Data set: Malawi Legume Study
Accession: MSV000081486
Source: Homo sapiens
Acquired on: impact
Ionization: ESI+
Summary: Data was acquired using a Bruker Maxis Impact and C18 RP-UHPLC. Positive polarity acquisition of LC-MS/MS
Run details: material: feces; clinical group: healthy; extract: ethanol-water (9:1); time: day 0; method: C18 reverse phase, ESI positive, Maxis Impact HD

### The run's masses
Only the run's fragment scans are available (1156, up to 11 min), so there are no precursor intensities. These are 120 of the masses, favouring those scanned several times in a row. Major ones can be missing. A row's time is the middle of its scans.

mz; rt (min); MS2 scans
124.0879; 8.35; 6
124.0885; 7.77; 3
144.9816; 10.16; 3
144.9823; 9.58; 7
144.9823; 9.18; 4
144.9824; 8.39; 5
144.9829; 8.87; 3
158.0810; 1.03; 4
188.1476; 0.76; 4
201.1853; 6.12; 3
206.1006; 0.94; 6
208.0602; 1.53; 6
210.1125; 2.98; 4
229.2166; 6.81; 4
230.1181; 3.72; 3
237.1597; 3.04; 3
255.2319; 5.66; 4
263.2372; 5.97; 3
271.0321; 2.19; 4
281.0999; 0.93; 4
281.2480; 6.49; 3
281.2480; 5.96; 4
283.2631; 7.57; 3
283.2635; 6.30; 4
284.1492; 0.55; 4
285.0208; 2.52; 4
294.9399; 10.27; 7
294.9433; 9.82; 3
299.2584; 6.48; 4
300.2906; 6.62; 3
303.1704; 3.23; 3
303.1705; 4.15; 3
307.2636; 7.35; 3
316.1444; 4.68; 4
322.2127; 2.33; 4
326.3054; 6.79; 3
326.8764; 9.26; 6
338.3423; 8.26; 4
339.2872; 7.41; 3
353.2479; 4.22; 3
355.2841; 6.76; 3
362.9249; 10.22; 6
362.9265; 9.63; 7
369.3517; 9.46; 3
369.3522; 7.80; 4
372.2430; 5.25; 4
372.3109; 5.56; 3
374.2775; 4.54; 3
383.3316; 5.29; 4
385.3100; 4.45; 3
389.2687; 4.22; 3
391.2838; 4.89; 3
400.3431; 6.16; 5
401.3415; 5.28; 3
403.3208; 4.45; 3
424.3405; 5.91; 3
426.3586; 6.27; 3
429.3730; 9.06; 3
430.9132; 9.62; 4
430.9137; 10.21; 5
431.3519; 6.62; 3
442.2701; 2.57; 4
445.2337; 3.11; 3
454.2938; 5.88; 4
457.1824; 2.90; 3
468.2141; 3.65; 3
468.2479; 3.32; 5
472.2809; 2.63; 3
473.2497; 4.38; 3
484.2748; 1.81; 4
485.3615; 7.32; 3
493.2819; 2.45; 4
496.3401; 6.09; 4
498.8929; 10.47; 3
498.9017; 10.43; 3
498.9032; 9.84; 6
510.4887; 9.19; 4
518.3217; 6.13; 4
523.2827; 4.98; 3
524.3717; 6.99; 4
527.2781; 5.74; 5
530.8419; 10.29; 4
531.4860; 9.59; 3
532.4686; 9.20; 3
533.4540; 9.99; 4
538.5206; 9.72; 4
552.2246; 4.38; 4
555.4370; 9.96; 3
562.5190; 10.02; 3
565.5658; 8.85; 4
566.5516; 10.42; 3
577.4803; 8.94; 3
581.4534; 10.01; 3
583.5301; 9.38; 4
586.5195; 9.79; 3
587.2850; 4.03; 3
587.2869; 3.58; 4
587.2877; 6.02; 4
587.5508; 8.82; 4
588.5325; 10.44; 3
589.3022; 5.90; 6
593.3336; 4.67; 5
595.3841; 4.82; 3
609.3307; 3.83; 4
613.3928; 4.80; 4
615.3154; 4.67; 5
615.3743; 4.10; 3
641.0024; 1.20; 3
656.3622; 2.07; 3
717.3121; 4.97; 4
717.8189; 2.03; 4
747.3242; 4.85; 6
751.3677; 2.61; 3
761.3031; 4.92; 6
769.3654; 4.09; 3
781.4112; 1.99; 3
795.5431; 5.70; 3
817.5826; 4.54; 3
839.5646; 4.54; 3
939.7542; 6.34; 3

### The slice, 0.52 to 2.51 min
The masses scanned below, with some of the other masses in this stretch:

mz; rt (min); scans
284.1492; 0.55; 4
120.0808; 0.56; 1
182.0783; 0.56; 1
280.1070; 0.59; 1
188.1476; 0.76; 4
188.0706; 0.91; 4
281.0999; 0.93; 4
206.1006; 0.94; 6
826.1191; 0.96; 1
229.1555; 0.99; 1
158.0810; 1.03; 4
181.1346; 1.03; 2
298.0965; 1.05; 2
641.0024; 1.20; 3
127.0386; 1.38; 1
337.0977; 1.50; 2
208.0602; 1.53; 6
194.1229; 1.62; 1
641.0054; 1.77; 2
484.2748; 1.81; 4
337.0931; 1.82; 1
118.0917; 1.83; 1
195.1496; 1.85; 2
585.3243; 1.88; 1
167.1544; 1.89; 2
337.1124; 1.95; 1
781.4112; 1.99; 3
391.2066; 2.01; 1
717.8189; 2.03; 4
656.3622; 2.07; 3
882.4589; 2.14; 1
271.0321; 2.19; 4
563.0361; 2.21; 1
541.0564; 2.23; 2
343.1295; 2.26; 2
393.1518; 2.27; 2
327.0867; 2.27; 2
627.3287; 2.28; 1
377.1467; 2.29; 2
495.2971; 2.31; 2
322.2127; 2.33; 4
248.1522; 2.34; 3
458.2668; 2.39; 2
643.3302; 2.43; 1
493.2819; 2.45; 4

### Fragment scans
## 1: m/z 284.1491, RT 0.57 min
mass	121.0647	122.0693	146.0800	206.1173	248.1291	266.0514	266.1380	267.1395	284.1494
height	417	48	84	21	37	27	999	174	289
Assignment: C14H22NO5+; most likely C14H21NO5 as [M+H]+. No structure assigned. Estimated probability 0.89.
Fragment ions:
284.1494: precursor
266.1380: C14H20NO4+
146.0800: C6H12NO3+
121.0647: C8H9O+

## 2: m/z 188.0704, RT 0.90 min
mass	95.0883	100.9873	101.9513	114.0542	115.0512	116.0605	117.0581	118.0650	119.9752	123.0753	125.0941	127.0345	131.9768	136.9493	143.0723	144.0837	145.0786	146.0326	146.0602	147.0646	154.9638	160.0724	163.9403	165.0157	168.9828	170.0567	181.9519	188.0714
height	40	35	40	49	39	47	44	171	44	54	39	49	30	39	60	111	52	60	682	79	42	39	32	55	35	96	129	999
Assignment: Ion formula C11H10NO2+; adduct and structure open. Estimated probability 0.99. Likely class: Indoles and derivatives.
Fragment ions:
188.0714: precursor
146.0602: C9H8NO+
118.0650: C8H8N+

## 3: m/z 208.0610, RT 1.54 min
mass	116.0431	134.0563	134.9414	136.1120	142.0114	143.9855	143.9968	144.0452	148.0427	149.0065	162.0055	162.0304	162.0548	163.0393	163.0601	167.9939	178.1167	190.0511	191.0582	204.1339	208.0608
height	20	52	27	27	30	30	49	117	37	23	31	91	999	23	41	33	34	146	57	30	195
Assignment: C10H10NO4+; most likely C10H9NO4 as [M+H]+. No structure assigned. Estimated probability 0.95.
Fragment ions:
208.0608: precursor
190.0511: C10H8NO3+
162.0548: C9H8NO2+
144.0452: C9H6NO+
Chance of each structure for C10H9NO4 [M+H]+:
2-(6-hydroxy-2-oxo-1,3-dihydroindol-3-yl)acetic acid, O=C(O)CC1C(=O)Nc2cc(O)ccc21, p=0.08
2-(7-hydroxy-2-oxo-1,3-dihydroindol-3-yl)acetic acid, O=C(O)CC1C(=O)Nc2c(O)cccc21, p=0.07
2-(5-hydroxy-2-oxo-1,3-dihydroindol-3-yl)acetic acid, O=C(O)CC1C(=O)Nc2ccc(O)cc21 (in silico), p=0.05
other, p=0.80

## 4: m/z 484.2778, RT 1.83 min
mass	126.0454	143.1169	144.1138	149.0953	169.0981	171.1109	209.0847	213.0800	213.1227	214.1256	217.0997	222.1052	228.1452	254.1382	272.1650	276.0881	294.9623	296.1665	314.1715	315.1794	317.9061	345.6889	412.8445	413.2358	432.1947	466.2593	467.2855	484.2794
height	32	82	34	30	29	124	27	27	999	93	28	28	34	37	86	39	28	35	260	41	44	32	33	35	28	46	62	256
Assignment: C22H38N5O7+; most likely C22H37N5O7 as [M+H]+. No structure assigned. Estimated probability 0.92.
Fragment ions:
484.2794: precursor
315.1794: C16H27O6+
314.1715: C14H24N3O5+
272.1650: C17H22NO2+
213.1227: C10H17N2O3+

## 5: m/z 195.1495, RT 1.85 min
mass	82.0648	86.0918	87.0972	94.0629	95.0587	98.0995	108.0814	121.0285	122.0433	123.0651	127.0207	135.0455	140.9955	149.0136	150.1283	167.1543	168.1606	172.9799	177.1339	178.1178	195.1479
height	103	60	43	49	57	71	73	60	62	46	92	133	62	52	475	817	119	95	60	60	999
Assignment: Ion formula C11H19N2O+; adduct and structure open. Estimated probability 0.97.
Fragment ions:
195.1479: precursor
167.1543: C10H19N2+
150.1283: C10H16N+
108.0814: C7H10N+
82.0648: C5H8N+

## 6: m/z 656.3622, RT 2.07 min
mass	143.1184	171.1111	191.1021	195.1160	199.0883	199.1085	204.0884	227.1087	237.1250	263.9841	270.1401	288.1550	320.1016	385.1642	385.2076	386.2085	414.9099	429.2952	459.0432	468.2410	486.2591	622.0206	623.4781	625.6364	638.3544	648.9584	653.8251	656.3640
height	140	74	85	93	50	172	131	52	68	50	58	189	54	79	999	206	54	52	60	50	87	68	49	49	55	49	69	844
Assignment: C29H50N7O10+; most likely C29H49N7O10 as [M+H]+. No structure assigned. This scan alone may not settle the call. Estimated probability 0.79.
Fragment ions:
656.3640: precursor
638.3544: C29H48N7O9+
270.1401: C7H20N5O6+
237.1250: C12H17N2O3+
199.1085: C9H15N2O3+
195.1160: C15H15+
191.1021: C7H15N2O4+
143.1184: C7H15N2O+
Chance of each structure for C29H49N7O10 [M+H]+:
CC(N)C(=O)NC(C(=O)NC(C(=O)N1CCCC1C(=O)N1CCCC1C(=O)NC(C(=O)NC(C)C(=O)O)C(C)O)C(C)O)C(C)C (in silico), p=0.11
other, p=0.89

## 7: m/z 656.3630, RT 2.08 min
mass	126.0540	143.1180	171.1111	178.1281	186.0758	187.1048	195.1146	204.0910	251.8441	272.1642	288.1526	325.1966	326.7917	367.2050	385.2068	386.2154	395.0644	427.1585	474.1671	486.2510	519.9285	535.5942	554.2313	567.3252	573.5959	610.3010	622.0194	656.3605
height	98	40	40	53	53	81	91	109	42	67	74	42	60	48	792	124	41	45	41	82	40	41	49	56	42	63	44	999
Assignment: C29H50N7O10+; most likely C29H49N7O10 as [M+H]+. No structure assigned. Estimated probability 0.86. Likely class: Polypeptides. This scan alone may not settle the call.
Fragment ions:
656.3605: precursor
367.2050: C15H31N2O8+
288.1526: C7H22N5O7+
272.1642: C17H22NO2+
186.0758: C8H12NO4+
143.1180: C7H15N2O+
Chance of each structure for C29H49N7O10 [M+H]+:
CC(N)C(=O)NC(C(=O)NC(C(=O)N1CCCC1C(=O)N1CCCC1C(=O)NC(C(=O)NC(C)C(=O)O)C(C)O)C(C)O)C(C)C (in silico), p=0.12
other, p=0.88

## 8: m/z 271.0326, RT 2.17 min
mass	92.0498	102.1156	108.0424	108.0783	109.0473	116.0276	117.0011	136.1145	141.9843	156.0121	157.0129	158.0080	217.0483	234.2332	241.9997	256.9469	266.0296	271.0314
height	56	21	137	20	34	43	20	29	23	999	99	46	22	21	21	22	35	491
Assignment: Best structure, with high confidence: sulfamethizole, Cc1nnc(NS(=O)(=O)c2ccc(N)cc2)s1 (C9H10N4O2S2, [M+H]+). Estimated probability 0.90. Likely class: Benzene and substituted derivatives.
Fragment ions:
271.0314: precursor
156.0121: C6H6NO2S+ from *S(=O)(=O)c1ccc(N)cc1
116.0276: C3H6N3S+
92.0498: C6H6N+ from *c1ccc(N)cc1
Chance of each structure for C9H10N4O2S2 [M+H]+:
sulfamethizole, Cc1nnc(NS(=O)(=O)c2ccc(N)cc2)s1, p=0.90
other, p=0.10

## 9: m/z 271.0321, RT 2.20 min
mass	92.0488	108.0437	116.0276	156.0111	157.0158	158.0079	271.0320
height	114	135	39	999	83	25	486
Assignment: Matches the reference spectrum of sulfamethizole. Formula C9H10N4O2S2, ion [M+H]+, structure Cc1nnc(NS(=O)(=O)c2ccc(N)cc2)s1.
Fragment ions:
271.0320: precursor
156.0111: C6H6NO2S+ from *S(=O)(=O)c1ccc(N)cc1
116.0276: C3H6N3S+
108.0437: C6H6NO+
92.0488: C6H6N+ from *c1ccc(N)cc1

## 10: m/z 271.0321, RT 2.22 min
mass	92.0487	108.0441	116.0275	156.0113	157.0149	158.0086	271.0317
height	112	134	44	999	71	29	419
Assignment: Level 2: sulfamethizole | C9H10N4O2S2 | [M+H]+ | Cc1nnc(NS(=O)(=O)c2ccc(N)cc2)s1.
Fragment ions:
271.0317: precursor
158.0086: C6H8NS2+
156.0113: C6H6NO2S+ from *S(=O)(=O)c1ccc(N)cc1
116.0275: C3H6N3S+
108.0441: C6H6NO+
92.0487: C6H6N+ from *c1ccc(N)cc1

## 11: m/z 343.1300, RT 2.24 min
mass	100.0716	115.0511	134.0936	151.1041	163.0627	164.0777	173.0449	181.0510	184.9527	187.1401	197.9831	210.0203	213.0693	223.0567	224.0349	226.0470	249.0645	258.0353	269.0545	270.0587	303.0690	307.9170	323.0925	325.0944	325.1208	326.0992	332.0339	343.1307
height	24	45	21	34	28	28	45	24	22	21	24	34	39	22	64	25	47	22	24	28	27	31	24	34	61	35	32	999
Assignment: Best ion formula, uncertain: C18H19N2O5+. This scan alone may not settle the call.

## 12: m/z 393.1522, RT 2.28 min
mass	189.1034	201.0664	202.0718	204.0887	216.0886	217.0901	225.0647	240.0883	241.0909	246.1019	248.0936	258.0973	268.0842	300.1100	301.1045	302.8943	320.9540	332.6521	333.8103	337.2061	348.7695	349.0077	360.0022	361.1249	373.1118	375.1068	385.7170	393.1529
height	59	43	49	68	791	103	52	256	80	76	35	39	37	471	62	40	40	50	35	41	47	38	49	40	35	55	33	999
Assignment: Tentatively COC(=O)NC(C(=O)OC)C(O)Cc1c(C)nc2n(C)c3nc[nH]c3c(=O)n12 (C16H20N6O6, [M+H]+). Estimated probability 0.60.
Fragment ions:
393.1529: precursor
361.1249: C15H17N6O5+
301.1045: C13H13N6O3+
300.1100: C14H14N5O3+
268.0842: C13H10N5O2+
216.0886: C10H10N5O+
204.0887: C9H10N5O+
201.0664: C11H9N2O2+
189.1034: C11H13N2O+
Chance of each structure for C16H20N6O6 [M+H]+:
COC(=O)NC(C(=O)OC)C(O)Cc1c(C)nc2n(C)c3nc[nH]c3c(=O)n12, p=0.60
COC(=O)NC(CC(O)c1c(C)nc2n(C)c3nc[nH]c3c(=O)n12)C(=O)OC (in silico), p=0.03
other, p=0.37

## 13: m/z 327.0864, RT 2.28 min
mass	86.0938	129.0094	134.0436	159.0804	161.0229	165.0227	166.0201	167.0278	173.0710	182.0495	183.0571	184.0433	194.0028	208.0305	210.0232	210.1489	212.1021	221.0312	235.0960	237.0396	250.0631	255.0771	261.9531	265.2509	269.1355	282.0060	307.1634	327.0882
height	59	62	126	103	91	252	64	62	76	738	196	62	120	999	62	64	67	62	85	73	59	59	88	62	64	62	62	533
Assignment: Tentatively CSc1nc(NC(=O)NC(C(=O)O)C(C)O)c2[nH]cnc2n1 (C11H14N6O4S, [M+H]+). Estimated probability 0.50.
Fragment ions:
327.0882: precursor
221.0312: C8H5N4O4+
212.1021: C9H14N3O3+
194.0028: C7H4N3O2S+
184.0433: C8H10NO2S+
Chance of each structure for C11H14N6O4S [M+H]+:
CSc1nc(NC(=O)NC(C(=O)O)C(C)O)c2[nH]cnc2n1, p=0.50
other, p=0.50

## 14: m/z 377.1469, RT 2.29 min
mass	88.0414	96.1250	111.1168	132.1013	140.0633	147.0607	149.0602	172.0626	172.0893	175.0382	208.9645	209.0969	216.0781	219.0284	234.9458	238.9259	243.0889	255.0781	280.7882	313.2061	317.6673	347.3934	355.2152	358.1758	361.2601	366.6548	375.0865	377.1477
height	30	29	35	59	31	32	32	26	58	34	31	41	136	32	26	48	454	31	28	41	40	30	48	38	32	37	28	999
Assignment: Tentatively Riboflavin, Cc1cc2nc3c(=O)[nH]c(=O)nc-3n(CC(O)C(O)C(O)CO)c2cc1C (C17H20N4O6, [M+H]+). Estimated probability 0.56. Likely class: Pteridines and derivatives.
Fragment ions:
377.1477: precursor
255.0781: C14H11N2O3+
243.0889: C12H11N4O2+
219.0284: C11H7O5+
209.0969: C15H13O+
175.0382: C10H7O3+
149.0602: C9H9O2+
132.1013: C6H14NO2+
111.1168: C8H15+
Chance of each structure for C17H20N4O6 [M+H]+:
Riboflavin, Cc1cc2nc3c(=O)[nH]c(=O)nc-3n(CC(O)C(O)C(O)CO)c2cc1C, p=0.56
Cc1ccc2c(nc3c(=O)[nH]c(=O)nc-3n2CC(O)C(O)C(O)CO)c1C, p=0.09
other, p=0.35

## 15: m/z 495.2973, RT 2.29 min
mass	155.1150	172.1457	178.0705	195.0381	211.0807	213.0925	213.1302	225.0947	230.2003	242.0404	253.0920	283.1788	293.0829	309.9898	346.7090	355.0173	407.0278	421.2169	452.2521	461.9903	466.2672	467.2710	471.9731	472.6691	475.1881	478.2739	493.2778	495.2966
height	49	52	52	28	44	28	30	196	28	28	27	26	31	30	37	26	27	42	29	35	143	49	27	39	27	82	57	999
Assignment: Ion formula C28H39N4O4+; adduct and structure open. This scan alone may not settle the call.

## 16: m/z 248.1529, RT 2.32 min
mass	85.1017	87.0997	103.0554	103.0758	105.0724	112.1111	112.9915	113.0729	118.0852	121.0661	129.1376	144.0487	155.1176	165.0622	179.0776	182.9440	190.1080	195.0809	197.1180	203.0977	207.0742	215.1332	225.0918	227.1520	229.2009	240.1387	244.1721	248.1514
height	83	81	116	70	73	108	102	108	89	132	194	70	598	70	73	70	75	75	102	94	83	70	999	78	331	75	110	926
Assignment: By mass alone: 129.1376 C7H17N2+, 112.1111 C7H14N+, 85.1017 C6H13+.

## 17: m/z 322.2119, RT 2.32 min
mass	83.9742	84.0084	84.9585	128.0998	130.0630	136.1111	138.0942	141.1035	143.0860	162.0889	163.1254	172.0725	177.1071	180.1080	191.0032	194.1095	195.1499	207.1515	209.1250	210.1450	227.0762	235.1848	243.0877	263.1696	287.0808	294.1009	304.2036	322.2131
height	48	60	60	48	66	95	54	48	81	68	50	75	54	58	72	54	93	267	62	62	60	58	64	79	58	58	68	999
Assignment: Formula candidates: C15H33NO4P+, score 0.32. By mass alone: 143.0860 C11H11+, 141.1035 C7H13N2O+, 84.0084 C3H2NO2+.

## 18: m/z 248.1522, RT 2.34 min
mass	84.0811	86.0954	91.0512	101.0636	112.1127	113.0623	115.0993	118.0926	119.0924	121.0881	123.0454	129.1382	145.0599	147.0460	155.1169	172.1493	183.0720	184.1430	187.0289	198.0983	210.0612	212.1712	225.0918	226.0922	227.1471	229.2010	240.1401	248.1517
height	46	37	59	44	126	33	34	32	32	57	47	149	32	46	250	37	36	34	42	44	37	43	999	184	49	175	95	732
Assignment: By mass alone: 129.1382 C7H17N2+, 112.1127 C7H14N+.

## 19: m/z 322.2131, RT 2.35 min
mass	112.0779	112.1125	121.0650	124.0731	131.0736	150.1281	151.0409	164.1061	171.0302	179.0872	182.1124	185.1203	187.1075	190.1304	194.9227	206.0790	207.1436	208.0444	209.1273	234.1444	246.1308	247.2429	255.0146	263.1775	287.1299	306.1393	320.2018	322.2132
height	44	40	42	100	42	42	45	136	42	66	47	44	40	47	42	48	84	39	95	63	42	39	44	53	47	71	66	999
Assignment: By mass alone: 150.1281 C10H16N+, 112.1125 C7H14N+.

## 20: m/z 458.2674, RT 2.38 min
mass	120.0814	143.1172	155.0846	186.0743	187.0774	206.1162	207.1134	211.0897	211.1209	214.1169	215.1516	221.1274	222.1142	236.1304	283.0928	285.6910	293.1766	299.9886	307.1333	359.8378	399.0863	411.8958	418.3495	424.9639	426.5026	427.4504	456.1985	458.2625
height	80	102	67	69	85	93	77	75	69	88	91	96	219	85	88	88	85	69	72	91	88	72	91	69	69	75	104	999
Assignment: Best ion formula, uncertain: C25H36N3O5+. This scan alone may not settle the call.

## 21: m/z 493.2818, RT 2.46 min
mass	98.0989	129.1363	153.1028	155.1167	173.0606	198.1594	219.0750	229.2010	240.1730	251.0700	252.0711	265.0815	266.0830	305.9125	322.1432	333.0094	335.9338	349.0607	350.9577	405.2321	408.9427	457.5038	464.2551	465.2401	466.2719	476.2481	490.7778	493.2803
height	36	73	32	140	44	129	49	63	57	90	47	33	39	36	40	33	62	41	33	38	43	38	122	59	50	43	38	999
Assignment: Ion formula C28H37N4O4+; adduct and structure open. This scan alone may not settle the call.

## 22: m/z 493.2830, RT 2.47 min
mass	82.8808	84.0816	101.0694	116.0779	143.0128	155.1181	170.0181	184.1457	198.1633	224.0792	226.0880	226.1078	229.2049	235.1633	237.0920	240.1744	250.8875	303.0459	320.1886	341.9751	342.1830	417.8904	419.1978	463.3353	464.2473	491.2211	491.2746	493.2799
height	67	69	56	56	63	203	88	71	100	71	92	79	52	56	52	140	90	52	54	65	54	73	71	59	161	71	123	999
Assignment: Ion formula C28H37N4O4+; adduct and structure open. This scan alone may not settle the call.

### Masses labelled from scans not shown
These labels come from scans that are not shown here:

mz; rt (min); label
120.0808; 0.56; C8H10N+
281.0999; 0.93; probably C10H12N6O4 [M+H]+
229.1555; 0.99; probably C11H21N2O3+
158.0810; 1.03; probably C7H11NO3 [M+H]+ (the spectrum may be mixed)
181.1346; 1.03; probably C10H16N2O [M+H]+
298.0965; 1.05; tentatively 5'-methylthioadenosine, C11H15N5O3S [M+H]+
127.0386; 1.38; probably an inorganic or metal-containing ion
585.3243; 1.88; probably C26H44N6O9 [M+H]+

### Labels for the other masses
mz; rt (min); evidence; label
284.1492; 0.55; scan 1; probably C14H21NO5 [M+H]+
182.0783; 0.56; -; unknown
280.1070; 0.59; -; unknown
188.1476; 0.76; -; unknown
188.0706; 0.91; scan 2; C11H10NO2+
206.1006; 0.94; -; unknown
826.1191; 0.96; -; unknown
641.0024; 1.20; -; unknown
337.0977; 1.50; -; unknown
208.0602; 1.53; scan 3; probably C10H9NO4 [M+H]+
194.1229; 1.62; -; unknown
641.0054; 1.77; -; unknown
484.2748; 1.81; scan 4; probably C22H37N5O7 [M+H]+
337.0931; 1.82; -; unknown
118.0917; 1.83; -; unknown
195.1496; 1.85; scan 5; C11H19N2O+
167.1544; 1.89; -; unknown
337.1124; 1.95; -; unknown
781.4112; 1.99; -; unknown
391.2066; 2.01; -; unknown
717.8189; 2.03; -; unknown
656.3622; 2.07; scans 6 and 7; probably C29H49N7O10 [M+H]+
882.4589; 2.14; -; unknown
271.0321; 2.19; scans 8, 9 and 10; sulfamethizole, C9H10N4O2S2 [M+H]+, often an added standard
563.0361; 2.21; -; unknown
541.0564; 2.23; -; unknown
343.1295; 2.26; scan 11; tentatively C18H19N2O5+
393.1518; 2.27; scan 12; tentatively COC(=O)NC(C(=O)OC)C(O)Cc1c(C)nc2n(C)c3nc[nH]c3c(=O)n12, C16H20N6O6 [M+H]+
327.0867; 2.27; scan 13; tentatively CSc1nc(NC(=O)NC(C(=O)O)C(C)O)c2[nH]cnc2n1, C11H14N6O4S [M+H]+
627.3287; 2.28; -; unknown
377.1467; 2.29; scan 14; tentatively Riboflavin, C17H20N4O6 [M+H]+
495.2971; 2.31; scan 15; probably C28H39N4O4+
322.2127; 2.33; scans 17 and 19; unknown
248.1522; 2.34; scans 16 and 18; unknown
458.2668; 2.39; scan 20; tentatively C25H36N3O5+
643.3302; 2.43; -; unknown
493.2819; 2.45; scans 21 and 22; probably C28H37N4O4+